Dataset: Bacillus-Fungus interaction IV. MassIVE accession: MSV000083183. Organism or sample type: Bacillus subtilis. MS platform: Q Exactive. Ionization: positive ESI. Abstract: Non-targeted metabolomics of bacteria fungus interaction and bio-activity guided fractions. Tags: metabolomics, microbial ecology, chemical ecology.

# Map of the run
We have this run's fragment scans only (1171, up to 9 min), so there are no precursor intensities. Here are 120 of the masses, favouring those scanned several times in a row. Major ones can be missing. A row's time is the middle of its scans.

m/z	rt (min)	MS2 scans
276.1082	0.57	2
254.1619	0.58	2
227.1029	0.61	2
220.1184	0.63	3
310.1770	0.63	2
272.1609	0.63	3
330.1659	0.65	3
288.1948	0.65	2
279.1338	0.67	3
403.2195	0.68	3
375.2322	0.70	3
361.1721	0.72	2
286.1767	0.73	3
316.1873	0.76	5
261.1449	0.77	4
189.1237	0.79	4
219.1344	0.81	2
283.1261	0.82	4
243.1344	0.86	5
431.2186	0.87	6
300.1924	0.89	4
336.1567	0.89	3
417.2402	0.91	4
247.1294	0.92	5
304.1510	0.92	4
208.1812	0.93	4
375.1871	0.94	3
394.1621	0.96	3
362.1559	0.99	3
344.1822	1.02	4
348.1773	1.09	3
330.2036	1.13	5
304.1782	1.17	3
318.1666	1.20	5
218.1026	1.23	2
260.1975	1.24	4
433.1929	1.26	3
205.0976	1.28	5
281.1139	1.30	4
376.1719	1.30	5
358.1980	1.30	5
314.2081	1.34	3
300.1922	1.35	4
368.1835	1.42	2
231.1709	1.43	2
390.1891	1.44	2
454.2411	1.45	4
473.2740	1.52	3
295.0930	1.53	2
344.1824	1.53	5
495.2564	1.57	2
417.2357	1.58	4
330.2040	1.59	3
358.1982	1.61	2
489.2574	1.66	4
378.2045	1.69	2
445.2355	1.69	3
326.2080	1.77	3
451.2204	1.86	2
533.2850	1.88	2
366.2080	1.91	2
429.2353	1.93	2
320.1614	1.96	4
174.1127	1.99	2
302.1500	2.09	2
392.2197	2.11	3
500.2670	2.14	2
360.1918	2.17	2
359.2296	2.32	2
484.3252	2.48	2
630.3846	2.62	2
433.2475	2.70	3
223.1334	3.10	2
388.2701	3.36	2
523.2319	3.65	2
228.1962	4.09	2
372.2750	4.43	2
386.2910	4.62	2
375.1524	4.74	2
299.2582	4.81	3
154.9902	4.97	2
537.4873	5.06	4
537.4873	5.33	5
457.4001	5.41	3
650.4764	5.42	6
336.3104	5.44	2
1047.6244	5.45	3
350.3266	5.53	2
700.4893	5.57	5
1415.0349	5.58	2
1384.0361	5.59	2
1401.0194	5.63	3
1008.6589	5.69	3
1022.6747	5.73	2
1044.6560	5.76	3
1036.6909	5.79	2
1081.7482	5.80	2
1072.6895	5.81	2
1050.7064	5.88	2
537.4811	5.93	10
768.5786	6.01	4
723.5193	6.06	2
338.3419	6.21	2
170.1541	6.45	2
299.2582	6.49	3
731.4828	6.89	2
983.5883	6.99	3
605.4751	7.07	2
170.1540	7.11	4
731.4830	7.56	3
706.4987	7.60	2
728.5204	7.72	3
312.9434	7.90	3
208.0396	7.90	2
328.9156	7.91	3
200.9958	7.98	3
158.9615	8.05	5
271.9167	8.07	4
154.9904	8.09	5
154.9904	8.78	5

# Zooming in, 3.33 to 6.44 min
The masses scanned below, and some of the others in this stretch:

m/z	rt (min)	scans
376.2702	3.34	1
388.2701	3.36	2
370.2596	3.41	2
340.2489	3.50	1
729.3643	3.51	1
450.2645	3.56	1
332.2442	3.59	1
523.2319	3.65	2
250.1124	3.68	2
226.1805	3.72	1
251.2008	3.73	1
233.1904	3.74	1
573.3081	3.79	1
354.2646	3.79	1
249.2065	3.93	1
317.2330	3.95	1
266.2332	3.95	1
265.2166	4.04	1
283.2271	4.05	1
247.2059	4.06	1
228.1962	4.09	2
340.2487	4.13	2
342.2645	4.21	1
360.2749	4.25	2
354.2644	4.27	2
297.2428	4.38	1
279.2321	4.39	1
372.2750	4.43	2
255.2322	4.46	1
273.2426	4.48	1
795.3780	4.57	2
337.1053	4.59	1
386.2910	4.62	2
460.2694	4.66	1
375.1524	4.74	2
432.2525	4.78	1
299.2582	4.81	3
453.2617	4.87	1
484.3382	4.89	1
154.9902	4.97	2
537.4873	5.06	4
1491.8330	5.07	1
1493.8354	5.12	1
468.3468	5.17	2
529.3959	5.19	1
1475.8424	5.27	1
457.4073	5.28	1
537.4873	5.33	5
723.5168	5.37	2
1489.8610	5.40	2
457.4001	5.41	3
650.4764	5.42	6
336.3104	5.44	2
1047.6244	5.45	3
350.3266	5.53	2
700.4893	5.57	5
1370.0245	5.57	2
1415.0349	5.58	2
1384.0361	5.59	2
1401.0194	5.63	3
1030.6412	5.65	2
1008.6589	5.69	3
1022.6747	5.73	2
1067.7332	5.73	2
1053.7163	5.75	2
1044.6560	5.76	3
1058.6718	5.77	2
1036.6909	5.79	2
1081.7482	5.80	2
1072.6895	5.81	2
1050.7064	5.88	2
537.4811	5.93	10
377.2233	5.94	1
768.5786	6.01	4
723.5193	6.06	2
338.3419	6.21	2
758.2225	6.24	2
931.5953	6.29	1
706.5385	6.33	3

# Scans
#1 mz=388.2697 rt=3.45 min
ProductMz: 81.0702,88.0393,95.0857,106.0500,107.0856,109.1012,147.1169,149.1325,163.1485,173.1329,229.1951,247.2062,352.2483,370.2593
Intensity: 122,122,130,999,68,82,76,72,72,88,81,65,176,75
Likely formula C20H37NO6 ([M+H]+, ion C20H38NO6+). (p = 0.94).
Fragment ions:
370.2593 = C20H36NO5+ (H2O lost)
352.2483 = C20H34NO4+ (2 H2O lost)
247.2062 = C17H27O+
229.1951 = C17H25+
173.1329 = C13H17+
163.1485 = C12H19+
149.1325 = C11H17+
147.1169 = C11H15+
109.1012 = C8H13+
107.0856 = C8H11+
106.0500 = C3H8NO3+
95.0857 = C7H11+
88.0393 = C3H6NO2+
81.0702 = C6H9+

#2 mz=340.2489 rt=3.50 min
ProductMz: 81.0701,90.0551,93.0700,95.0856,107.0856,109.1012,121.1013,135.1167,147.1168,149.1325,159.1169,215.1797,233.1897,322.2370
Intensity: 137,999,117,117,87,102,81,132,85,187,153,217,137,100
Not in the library, but it fragments like FA 16:2 amide of alanine offset by +15.9949 = +O. Likely C19H33NO4, observed as [M+H]+. The formula is firmer than the structure.
Fragment ions:
233.1897 = C16H25O+ (C3H9NO3 lost)
149.1325 = C11H17+ (C8H17NO4 lost)
147.1168 = C11H15+ (C8H19NO4 lost)
135.1167 = C10H15+
121.1013 = C9H13+
109.1012 = C8H13+
107.0856 = C8H11+
95.0856 = C7H11+
93.0700 = C7H9+
90.0551 = C3H8NO2+
81.0701 = C6H9+

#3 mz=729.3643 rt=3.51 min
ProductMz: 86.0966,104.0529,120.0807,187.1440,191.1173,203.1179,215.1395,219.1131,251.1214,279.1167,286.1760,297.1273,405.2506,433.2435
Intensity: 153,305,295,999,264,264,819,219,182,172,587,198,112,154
Likely formula C36H52N6O8S ([M+H]+, ion C36H53N6O8S+). (p = 0.99).
Fragment ions:
286.1760 = C13H24N3O4+
251.1214 = C13H19N2OS+
219.1131 = C12H15N2O2+
215.1395 = C10H19N2O3+
203.1179 = C12H15N2O+
191.1173 = C11H15N2O+
187.1440 = C9H19N2O2+
120.0807 = C8H10N+
104.0529 = C4H10NS+
86.0966 = C5H12N+

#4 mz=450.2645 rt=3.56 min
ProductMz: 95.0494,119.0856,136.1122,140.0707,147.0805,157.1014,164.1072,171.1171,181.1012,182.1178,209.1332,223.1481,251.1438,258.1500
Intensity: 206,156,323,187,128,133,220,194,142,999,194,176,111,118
The ion is C28H36NO4+. (p = 0.97).
Fragment ions:
258.1500 = C16H20NO2+ (C12H16O2 lost)
251.1438 = C18H19O+ (C10H17NO3 lost)
223.1481 = C17H19+
209.1332 = C16H17+
182.1178 = C10H16NO2+
181.1012 = C14H13+
171.1171 = C13H15+
164.1072 = C10H14NO+
157.1014 = C12H13+
147.0805 = C10H11O+
140.0707 = C7H10NO2+
136.1122 = C9H14N+
119.0856 = C9H11+
95.0494 = C6H7O+

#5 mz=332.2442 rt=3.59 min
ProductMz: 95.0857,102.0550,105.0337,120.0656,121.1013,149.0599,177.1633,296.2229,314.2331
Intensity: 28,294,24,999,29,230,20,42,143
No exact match. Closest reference: Thr-C13:0, CCCCCCCCCCCCC(=O)NC(C(=O)O)C(C)O ([M+H]+ 316.2482), shifted by +15.9949 (+O). Likely C17H33NO5, observed as [M+H]+. Probably an extra oxygen (hydroxylated or oxidized form); the site is not known. The formula is firmer than the structure.
Fragment ions:
314.2331 = C17H32NO4+ (H2O lost)
149.0599 = C9H9O2+
121.1013 = C9H13+
120.0656 = C4H10NO3+
102.0550 = C4H8NO2+
95.0857 = C7H11+

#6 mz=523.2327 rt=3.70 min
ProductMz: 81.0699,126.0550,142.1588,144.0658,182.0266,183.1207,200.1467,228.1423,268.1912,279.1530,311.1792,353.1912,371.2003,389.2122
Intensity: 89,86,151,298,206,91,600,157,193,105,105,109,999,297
Formula candidates: C22H39N2O10S+ 0.16. Fragments with one fitting formula: 144.0658 C6H10NO3+, 142.1588 C9H20N+, 81.0699 C6H9+.

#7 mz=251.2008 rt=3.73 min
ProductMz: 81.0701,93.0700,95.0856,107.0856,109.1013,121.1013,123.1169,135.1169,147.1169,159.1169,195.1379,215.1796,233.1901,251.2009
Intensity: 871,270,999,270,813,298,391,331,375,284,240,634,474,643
The ion is C16H27O2+. (p = 1.00).
Fragment ions:
251.2009 = C16H27O2+ (precursor)
233.1901 = C16H25O+ (H2O lost)
215.1796 = C16H23+ (2 H2O lost)
195.1379 = C12H19O2+ (C4H8 lost)
147.1169 = C11H15+ (C5H12O2 lost)
135.1169 = C10H15+ (C6H12O2 lost)
123.1169 = C9H15+ (C7H12O2 lost)
121.1013 = C9H13+ (C7H14O2 lost)
109.1013 = C8H13+ (C8H14O2 lost)
107.0856 = C8H11+ (C8H16O2 lost)
95.0856 = C7H11+ (C9H16O2 lost)
93.0700 = C7H9+ (C9H18O2 lost)
81.0701 = C6H9+ (C10H18O2 lost)

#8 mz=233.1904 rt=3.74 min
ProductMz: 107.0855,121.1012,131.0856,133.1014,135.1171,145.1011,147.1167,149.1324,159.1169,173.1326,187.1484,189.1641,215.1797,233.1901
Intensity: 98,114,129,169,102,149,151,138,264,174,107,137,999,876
The ion is C16H25O+. (p = 1.00).
Fragment ions:
233.1901 = C16H25O+ (precursor)
215.1797 = C16H23+ (H2O lost)
189.1641 = C14H21+ (C2H4O lost)
187.1484 = C14H19+ (C2H6O lost)
173.1326 = C13H17+ (C3H8O lost)
159.1169 = C12H15+ (C4H10O lost)
149.1324 = C11H17+ (C5H8O lost)
147.1167 = C11H15+ (C5H10O lost)
145.1011 = C11H13+ (C5H12O lost)
135.1171 = C10H15+ (C6H10O lost)
133.1014 = C10H13+ (C6H12O lost)
131.0856 = C10H11+ (C6H14O lost)
121.1012 = C9H13+ (C7H12O lost)
107.0855 = C8H11+ (C8H14O lost)

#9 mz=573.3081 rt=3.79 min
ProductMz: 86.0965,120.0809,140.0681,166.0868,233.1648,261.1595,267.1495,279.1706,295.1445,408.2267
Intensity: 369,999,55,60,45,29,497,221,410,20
The ion is C33H41N4O5+. (p = 1.00).
Fragment ions:
295.1445 = C18H19N2O2+
279.1706 = C15H23N2O3+
267.1495 = C17H19N2O+
233.1648 = C14H21N2O+
166.0868 = C9H12NO2+
120.0809 = C8H10N+
86.0965 = C5H12N+

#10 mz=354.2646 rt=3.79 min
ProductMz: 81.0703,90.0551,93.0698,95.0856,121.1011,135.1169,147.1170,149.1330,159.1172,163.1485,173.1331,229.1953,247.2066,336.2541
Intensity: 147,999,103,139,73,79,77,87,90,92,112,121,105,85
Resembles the [M+H]+ spectrum of FA 17:2 amide of alanine (m/z 338.2690); the precursor differs by +O. Formula C20H35NO4, [M+H]+. Treat the relationship as a lead only.
Fragment ions:
247.2066 = C17H27O+ (C3H9NO3 lost)
163.1485 = C12H19+ (C8H17NO4 lost)
149.1330 = C11H17+
147.1170 = C11H15+
135.1169 = C10H15+
121.1011 = C9H13+
95.0856 = C7H11+
93.0698 = C7H9+
90.0551 = C3H8NO2+
81.0703 = C6H9+

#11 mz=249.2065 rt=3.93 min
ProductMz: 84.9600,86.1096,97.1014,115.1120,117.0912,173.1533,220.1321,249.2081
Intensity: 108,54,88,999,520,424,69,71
The ion is C13H29O4+. (p = 1.00). Class: Organooxygen compounds.
Fragment ions:
249.2081 = C13H29O4+ (precursor)
173.1533 = C10H21O2+ (C3H8O2 lost)
117.0912 = C6H13O2+ (C7H16O2 lost)
115.1120 = C7H15O+ (C6H14O3 lost)
97.1014 = C7H13+

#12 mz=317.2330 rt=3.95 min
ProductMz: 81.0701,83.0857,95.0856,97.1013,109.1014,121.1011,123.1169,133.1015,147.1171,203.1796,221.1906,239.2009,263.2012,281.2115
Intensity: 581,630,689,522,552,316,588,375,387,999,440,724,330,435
Likely formula C17H32O5 ([M+H]+, ion C17H33O5+). (p = 0.96).
Fragment ions:
281.2115 = C17H29O3+ (2 H2O lost)
263.2012 = C17H27O2+ (3 H2O lost)
239.2009 = C15H27O2+ (C2H6O3 lost)
221.1906 = C15H25O+
203.1796 = C15H23+
147.1171 = C11H15+
133.1015 = C10H13+
123.1169 = C9H15+ (C8H18O5 lost)
121.1011 = C9H13+
109.1014 = C8H13+
97.1013 = C7H13+
95.0856 = C7H11+
83.0857 = C6H11+
81.0701 = C6H9+

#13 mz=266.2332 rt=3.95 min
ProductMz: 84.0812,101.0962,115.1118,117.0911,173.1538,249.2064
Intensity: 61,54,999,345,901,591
[M+NH4]+ of C13H28O4, probably Tri(propylene glycol) butyl ether, CCCCOCC(C)OCC(C)OCC(C)O. (p = 0.71).
Fragment ions:
249.2064 = C13H29O4+ (NH3 lost)
173.1538 = C10H21O2+ (*C(C)COC(C)COCCCC)
117.0911 = C6H13O2+ (*CC(C)OCC(C)O)
115.1118 = C7H15O+ (*C(C)COCCCC)
101.0962 = C6H13O+
Possible structures for C13H28O4 [M+NH4]+ (probability):
71% Tri(propylene glycol) butyl ether, CCCCOCC(C)OCC(C)OCC(C)O
8% 3-[3-(3-butoxypropoxy)propoxy]propan-1-ol, CCCCOCCCOCCCOCCCO
21% other

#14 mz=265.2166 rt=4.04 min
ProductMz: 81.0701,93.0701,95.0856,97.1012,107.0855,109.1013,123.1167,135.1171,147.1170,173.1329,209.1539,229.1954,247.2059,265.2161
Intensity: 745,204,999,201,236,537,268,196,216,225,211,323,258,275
The ion is C17H29O2+. (p = 1.00).
Fragment ions:
265.2161 = C17H29O2+ (precursor)
247.2059 = C17H27O+ (H2O lost)
229.1954 = C17H25+ (2 H2O lost)
209.1539 = C13H21O2+ (C4H8 lost)
147.1170 = C11H15+ (C6H14O2 lost)
135.1171 = C10H15+ (C7H14O2 lost)
123.1167 = C9H15+ (C8H14O2 lost)
109.1013 = C8H13+ (C9H16O2 lost)
107.0855 = C8H11+ (C9H18O2 lost)
97.1012 = C7H13+ (C10H16O2 lost)
95.0856 = C7H11+ (C10H18O2 lost)
93.0701 = C7H9+ (C10H20O2 lost)
81.0701 = C6H9+ (C11H20O2 lost)

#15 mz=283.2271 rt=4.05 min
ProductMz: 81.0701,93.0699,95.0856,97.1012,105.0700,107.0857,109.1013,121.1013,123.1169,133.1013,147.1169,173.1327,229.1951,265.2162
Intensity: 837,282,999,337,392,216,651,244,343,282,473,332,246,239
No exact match. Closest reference: FA 18:2;O3 ([M+H-H2O]+ 311.2217), shifted by -27.9949 (-CO). That gives C17H31O3+. The scaffold is a hypothesis.
Fragment ions:
265.2162 = C17H29O2+ (H2O lost)
229.1951 = C17H25+ (3 H2O lost)
147.1169 = C11H15+
133.1013 = C10H13+
123.1169 = C9H15+ (C8H16O3 lost)
121.1013 = C9H13+ (C8H18O3 lost)
109.1013 = C8H13+ (C9H18O3 lost)
107.0857 = C8H11+ (C9H20O3 lost)
105.0700 = C8H9+
97.1012 = C7H13+ (C10H18O3 lost)
95.0856 = C7H11+ (C10H20O3 lost)
93.0699 = C7H9+ (C10H22O3 lost)
81.0701 = C6H9+

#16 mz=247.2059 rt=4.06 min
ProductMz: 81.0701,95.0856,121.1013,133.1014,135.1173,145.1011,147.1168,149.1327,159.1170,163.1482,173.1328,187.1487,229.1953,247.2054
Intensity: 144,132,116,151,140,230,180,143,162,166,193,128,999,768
The ion is C17H27O+. (p = 1.00).
Fragment ions:
247.2054 = C17H27O+ (precursor)
229.1953 = C17H25+ (H2O lost)
187.1487 = C14H19+ (C3H8O lost)
173.1328 = C13H17+ (C4H10O lost)
163.1482 = C12H19+ (C5H8O lost)
159.1170 = C12H15+ (C5H12O lost)
149.1327 = C11H17+ (C6H10O lost)
147.1168 = C11H15+ (C6H12O lost)
145.1011 = C11H13+ (C6H14O lost)
135.1173 = C10H15+ (C7H12O lost)
133.1014 = C10H13+ (C7H14O lost)
121.1013 = C9H13+ (C8H14O lost)
95.0856 = C7H11+ (C10H16O lost)
81.0701 = C6H9+ (C11H18O lost)

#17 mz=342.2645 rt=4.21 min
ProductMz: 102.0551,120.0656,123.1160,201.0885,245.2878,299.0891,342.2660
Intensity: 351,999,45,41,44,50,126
The ion is C19H36NO4+. (p = 1.00). Class: Carboxylic acids and derivatives.
Fragment ions:
342.2660 = C19H36NO4+ (precursor)
120.0656 = C4H10NO3+
102.0551 = C4H8NO2+

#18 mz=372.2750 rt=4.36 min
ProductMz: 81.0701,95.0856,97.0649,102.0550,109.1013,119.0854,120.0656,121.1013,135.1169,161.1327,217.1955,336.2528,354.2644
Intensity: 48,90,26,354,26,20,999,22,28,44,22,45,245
Level 3: related to FA 13:1 amide of threonine, with +C3H6O (+58.0419 Da). Likely C20H37NO5, observed as [M+H]+. The scaffold is a hypothesis.
Fragment ions:
354.2644 = C20H36NO4+ (H2O lost)
135.1169 = C10H15+
121.1013 = C9H13+
120.0656 = C4H10NO3+
109.1013 = C8H13+
102.0550 = C4H8NO2+
97.0649 = C6H9O+
95.0856 = C7H11+
81.0701 = C6H9+

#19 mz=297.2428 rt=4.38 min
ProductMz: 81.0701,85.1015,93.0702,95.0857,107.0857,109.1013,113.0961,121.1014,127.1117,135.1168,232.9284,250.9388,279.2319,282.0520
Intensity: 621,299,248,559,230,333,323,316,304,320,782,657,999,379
The ion is C18H33O3+. (p = 1.00).
Fragment ions:
279.2319 = C18H31O2+ (H2O lost)
135.1168 = C10H15+ (C8H18O3 lost)
127.1117 = C8H15O+ (C10H18O2 lost)
121.1014 = C9H13+ (C9H20O3 lost)
113.0961 = C7H13O+ (C11H20O2 lost)
109.1013 = C8H13+ (C10H20O3 lost)
107.0857 = C8H11+ (C10H22O3 lost)
95.0857 = C7H11+
93.0702 = C7H9+
85.1015 = C6H13+
81.0701 = C6H9+

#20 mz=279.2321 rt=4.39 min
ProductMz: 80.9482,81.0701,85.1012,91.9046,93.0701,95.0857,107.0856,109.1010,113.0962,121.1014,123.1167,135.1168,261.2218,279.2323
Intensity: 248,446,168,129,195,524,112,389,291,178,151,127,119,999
The ion is C18H31O2+. (p = 1.00).
Fragment ions:
279.2323 = C18H31O2+ (precursor)
261.2218 = C18H29O+ (H2O lost)
135.1168 = C10H15+ (C8H16O2 lost)
123.1167 = C9H15+ (C9H16O2 lost)
121.1014 = C9H13+ (C9H18O2 lost)
113.0962 = C7H13O+ (C11H18O lost)
109.1010 = C8H13+ (C10H18O2 lost)
107.0856 = C8H11+ (C10H20O2 lost)
95.0857 = C7H11+ (C11H20O2 lost)
93.0701 = C7H9+ (C11H22O2 lost)
85.1012 = C6H13+ (C12H18O2 lost)
81.0701 = C6H9+ (C12H22O2 lost)

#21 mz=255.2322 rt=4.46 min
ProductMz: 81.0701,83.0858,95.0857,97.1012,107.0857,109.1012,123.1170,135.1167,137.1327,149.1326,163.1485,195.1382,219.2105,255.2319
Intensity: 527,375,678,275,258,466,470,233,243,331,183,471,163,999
The ion is C16H31O2+. (p = 1.00).
Fragment ions:
255.2319 = C16H31O2+ (precursor)
219.2105 = C16H27+ (2 H2O lost)
137.1327 = C10H17+ (C6H14O2 lost)
135.1167 = C10H15+
123.1170 = C9H15+ (C7H16O2 lost)
109.1012 = C8H13+ (C8H18O2 lost)
107.0857 = C8H11+
97.1012 = C7H13+ (C9H18O2 lost)
95.0857 = C7H11+ (C9H20O2 lost)
83.0858 = C6H11+ (C10H20O2 lost)
81.0701 = C6H9+ (C10H22O2 lost)

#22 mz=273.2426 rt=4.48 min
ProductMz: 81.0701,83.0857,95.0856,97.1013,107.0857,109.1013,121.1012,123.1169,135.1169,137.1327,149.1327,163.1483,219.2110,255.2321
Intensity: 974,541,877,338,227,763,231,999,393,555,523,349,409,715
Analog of FA 16:1; mass difference +18.0106, +H2O. That gives C16H33O3+. Treat the relationship as a lead only.
Fragment ions:
255.2321 = C16H31O2+ (H2O lost)
219.2110 = C16H27+ (3 H2O lost)
149.1327 = C11H17+
137.1327 = C10H17+
135.1169 = C10H15+
123.1169 = C9H15+
121.1012 = C9H13+
109.1013 = C8H13+
107.0857 = C8H11+
97.1013 = C7H13+ (C9H20O3 lost)
95.0856 = C7H11+
83.0857 = C6H11+ (C10H22O3 lost)
81.0701 = C6H9+

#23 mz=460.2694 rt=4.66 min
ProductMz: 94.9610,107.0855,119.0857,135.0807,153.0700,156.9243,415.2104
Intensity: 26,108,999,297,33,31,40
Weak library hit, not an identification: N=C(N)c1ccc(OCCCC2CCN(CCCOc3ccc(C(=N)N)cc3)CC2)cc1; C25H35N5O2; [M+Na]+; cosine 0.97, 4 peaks. Formula candidates: C26H38NO6+ 0.64. Assuming C26H38NO6+: assigned ions: 415.2104 C24H31O6+, 135.0807 C9H11O+, 119.0857 C9H11+, 107.0855 C8H11+.

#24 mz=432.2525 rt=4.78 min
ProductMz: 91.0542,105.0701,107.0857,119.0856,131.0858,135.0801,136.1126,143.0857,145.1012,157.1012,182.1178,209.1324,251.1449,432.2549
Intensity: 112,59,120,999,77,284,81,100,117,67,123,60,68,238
Ion formula probably C28H34NO3+. (p = 0.76).
Fragment ions:
432.2549 = C28H34NO3+ (precursor)
209.1324 = C16H17+
182.1178 = C10H16NO2+
157.1012 = C12H13+
145.1012 = C11H13+
143.0857 = C11H11+
136.1126 = C9H14N+
135.0801 = C9H11O+
131.0858 = C10H11+
119.0856 = C9H11+
107.0857 = C8H11+
105.0701 = C8H9+
91.0542 = C7H7+

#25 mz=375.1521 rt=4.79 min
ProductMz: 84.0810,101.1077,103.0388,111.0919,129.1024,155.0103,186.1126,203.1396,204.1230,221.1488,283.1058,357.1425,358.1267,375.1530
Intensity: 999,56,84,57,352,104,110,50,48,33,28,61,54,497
Formula candidates: C14H23N4O8+ 0.90. Top candidate: [M+H]+ of C14H22N4O8. Assuming C14H23N4O8+: peaks explained: 358.1267 C14H20N3O8+, 357.1425 C14H21N4O7+, 204.1230 C9H18NO4+, 203.1396 C9H19N2O3+, 186.1126 C9H16NO3+, 129.1024 C6H13N2O+, 111.0919 C6H11N2+, 103.0388 C4H7O3+, 101.1077 C5H13N2+, 84.0810 C5H10N+.

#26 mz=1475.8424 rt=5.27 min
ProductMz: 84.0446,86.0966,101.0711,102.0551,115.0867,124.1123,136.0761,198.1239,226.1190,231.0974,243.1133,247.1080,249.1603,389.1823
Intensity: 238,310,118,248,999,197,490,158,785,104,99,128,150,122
Tentatively CCC(C)CCCCCCCCCCCCC(=O)NC(CCC(=O)O)C(=O)NC(CCCN)C(=O)NC1Cc2ccc(cc2)OC(=O)C(C(C)CC)NC(=O)C(Cc2ccc(O)cc2)NC(=O)C(CCC(N)=O)NC(=O)C2CCCN2C(=O)C(C)(C)NC(=O)C(CCC(=O)O)NC(=O)C(C(C)O)NC1=O or a related isomer (C74H114N12O19, [M+H]+). (p = 0.52).
Fragment ions:
249.1603 = C14H21N2O2+
247.1080 = C13H15N2O3+
243.1133 = C14H15N2O2+
231.0974 = C9H15N2O5+
226.1190 = C10H16N3O3+
198.1239 = C9H16N3O2+
136.0761 = C8H10NO+
124.1123 = C8H14N+
115.0867 = C5H11N2O+
102.0551 = C4H8NO2+
101.0711 = C4H9N2O+
86.0966 = C5H12N+
84.0446 = C4H6NO+

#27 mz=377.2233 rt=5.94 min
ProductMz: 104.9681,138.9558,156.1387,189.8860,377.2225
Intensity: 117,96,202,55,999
Ion formula probably C24H29N2O2+.

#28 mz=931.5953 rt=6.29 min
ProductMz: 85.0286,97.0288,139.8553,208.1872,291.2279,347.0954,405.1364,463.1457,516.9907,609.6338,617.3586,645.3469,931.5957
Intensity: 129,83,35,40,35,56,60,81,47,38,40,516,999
Fragments with one fitting formula: 97.0288 C5H5O2+, 85.0286 C4H5O2+.

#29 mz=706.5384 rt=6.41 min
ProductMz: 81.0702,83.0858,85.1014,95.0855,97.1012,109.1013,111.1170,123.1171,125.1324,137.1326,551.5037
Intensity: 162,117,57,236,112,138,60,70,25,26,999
The ion is C38H77NO8P+. (p = 1.00). Class: Glycerophospholipids.
Fragment ions:
551.5037 = C35H67O4+ (C3H10NO4P lost)
123.1171 = C9H15+
111.1170 = C8H15+
109.1013 = C8H13+
97.1012 = C7H13+
95.0855 = C7H11+
85.1014 = C6H13+
83.0858 = C6H11+
81.0702 = C6H9+

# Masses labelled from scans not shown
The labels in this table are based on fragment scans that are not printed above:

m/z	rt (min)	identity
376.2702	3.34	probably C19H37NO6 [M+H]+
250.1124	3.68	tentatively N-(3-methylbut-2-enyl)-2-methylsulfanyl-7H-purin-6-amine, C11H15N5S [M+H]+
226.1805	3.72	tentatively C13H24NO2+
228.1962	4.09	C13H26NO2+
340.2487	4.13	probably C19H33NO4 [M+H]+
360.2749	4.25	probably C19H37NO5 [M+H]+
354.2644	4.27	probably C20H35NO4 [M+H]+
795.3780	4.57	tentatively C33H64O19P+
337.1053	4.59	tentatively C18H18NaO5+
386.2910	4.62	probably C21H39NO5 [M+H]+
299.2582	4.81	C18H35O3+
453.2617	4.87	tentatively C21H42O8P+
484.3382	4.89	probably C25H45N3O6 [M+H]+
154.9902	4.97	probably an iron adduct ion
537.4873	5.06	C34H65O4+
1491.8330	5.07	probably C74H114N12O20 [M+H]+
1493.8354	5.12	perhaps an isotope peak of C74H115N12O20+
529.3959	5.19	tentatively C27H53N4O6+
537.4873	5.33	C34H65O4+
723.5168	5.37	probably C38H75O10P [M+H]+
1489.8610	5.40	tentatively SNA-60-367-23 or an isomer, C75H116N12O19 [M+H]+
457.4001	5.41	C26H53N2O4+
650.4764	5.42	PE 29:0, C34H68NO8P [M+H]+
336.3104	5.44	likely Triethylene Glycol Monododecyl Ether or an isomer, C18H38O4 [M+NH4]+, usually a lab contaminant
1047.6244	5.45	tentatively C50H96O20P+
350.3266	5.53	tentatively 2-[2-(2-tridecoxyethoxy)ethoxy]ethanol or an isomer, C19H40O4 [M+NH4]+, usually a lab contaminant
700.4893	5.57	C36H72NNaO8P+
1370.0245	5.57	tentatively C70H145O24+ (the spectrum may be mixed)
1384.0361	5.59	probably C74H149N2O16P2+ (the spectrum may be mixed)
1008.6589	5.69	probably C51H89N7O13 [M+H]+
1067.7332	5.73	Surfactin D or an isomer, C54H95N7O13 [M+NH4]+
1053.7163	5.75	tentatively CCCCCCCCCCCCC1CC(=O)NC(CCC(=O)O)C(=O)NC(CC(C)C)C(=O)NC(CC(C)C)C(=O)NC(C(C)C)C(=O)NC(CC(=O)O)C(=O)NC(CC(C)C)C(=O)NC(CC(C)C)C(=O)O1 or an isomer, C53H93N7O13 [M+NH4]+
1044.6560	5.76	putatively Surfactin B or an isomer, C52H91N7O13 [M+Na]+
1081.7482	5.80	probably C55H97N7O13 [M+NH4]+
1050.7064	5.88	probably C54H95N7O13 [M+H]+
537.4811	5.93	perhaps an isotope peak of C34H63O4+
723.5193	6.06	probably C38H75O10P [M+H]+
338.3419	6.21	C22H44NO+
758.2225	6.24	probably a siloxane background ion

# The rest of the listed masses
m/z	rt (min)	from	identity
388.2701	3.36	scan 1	probably C20H37NO6 [M+H]+
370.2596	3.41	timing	probably [M+H-H2O]+ of the molecule that gives 388.2701 (C20H37NO6)
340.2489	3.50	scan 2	probably C19H33NO4 [M+H]+
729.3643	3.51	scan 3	probably C36H52N6O8S [M+H]+
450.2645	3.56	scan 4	C28H36NO4+
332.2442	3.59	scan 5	probably C17H33NO5 [M+H]+
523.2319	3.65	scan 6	unknown
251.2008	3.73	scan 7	C16H27O2+
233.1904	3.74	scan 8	C16H25O+
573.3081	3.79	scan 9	C33H41N4O5+
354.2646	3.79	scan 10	probably C20H35NO4 [M+H]+
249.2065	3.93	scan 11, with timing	probably [M+H]+ of the molecule that gives 266.2332 (likely Tri(propylene glycol) butyl ether), usually a lab contaminant
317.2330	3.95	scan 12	probably C17H32O5 [M+H]+
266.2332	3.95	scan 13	likely Tri(propylene glycol) butyl ether, C13H28O4 [M+NH4]+, usually a lab contaminant
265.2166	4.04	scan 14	C17H29O2+
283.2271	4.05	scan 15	C17H31O3+
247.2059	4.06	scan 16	C17H27O+
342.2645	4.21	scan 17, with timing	probably [M+H-H2O]+ of the molecule that gives 360.2749 (C19H37NO5)
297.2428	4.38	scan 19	C18H33O3+
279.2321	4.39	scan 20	C18H31O2+
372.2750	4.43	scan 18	probably C20H37NO5 [M+H]+
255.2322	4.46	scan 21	C16H31O2+
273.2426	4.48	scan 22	C16H33O3+
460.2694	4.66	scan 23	unknown
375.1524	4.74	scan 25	unknown
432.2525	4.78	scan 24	tentatively C28H34NO3+
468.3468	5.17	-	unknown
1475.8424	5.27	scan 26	tentatively CCC(C)CCCCCCCCCCCCC(=O)NC(CCC(=O)O)C(=O)NC(CCCN)C(=O)NC1Cc2ccc(cc2)OC(=O)C(C(C)CC)NC(=O)C(Cc2ccc(O)cc2)NC(=O)C(CCC(N)=O)NC(=O)C2CCCN2C(=O)C(C)(C)NC(=O)C(CCC(=O)O)NC(=O)C(C(C)O)NC1=O or an isomer, C74H114N12O19 [M+H]+
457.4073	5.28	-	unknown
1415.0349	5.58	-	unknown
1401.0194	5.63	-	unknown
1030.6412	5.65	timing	probably [M+Na]+ of the molecule that gives 1008.6589 (C51H89N7O13)
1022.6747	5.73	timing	probably [M+H]+ of the molecule that gives 1044.6560 (putatively Surfactin B or an isomer)
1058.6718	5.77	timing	probably [M+Na]+ of the molecule that gives 1053.7163 (C53H93N7O13)
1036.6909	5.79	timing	probably [M+H]+ of the molecule that gives 1053.7163 (C53H93N7O13)
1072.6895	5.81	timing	probably [M+Na]+ of the molecule that gives 1067.7332 (Surfactin D or an isomer)
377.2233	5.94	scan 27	tentatively C24H29N2O2+
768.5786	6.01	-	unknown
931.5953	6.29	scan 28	unknown
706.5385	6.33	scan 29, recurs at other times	C38H77NO8P+ (perhaps background, or a peak's tail)

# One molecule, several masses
- At 3.36 min, 2 masses probably come from one molecule, C20H37NO6: 388.2701 [M+H]+ and 370.2596 [M+H-H2O]+.
- At 3.95 min, 2 masses probably come from one molecule, likely Tri(propylene glycol) butyl ether (C13H28O4), usually a lab contaminant: 266.2332 [M+NH4]+ and 249.2065 [M+H]+.
- At 4.25 min, 2 masses probably come from one molecule, C19H37NO5: 360.2749 [M+H]+ and 342.2645 [M+H-H2O]+.
- At 5.69 min, 2 masses probably come from one molecule, C51H89N7O13: 1008.6589 [M+H]+ and 1030.6412 [M+Na]+.
- At 5.73 min, 2 masses probably come from one molecule, Surfactin D or an isomer (C54H95N7O13): 1067.7332 [M+NH4]+ and 1072.6895 [M+Na]+.
- At 5.75 min, 3 masses probably come from one molecule, tentatively CCCCCCCCCCCCC1CC(=O)NC(CCC(=O)O)C(=O)NC(CC(C)C)C(=O)NC(CC(C)C)C(=O)NC(C(C)C)C(=O)NC(CC(=O)O)C(=O)NC(CC(C)C)C(=O)NC(CC(C)C)C(=O)O1 or an isomer (C53H93N7O13): 1053.7163 [M+NH4]+, 1036.6909 [M+H]+ and 1058.6718 [M+Na]+.
- At 5.76 min, 2 masses probably come from one molecule, putatively Surfactin B or an isomer (C52H91N7O13): 1044.6560 [M+Na]+ and 1022.6747 [M+H]+.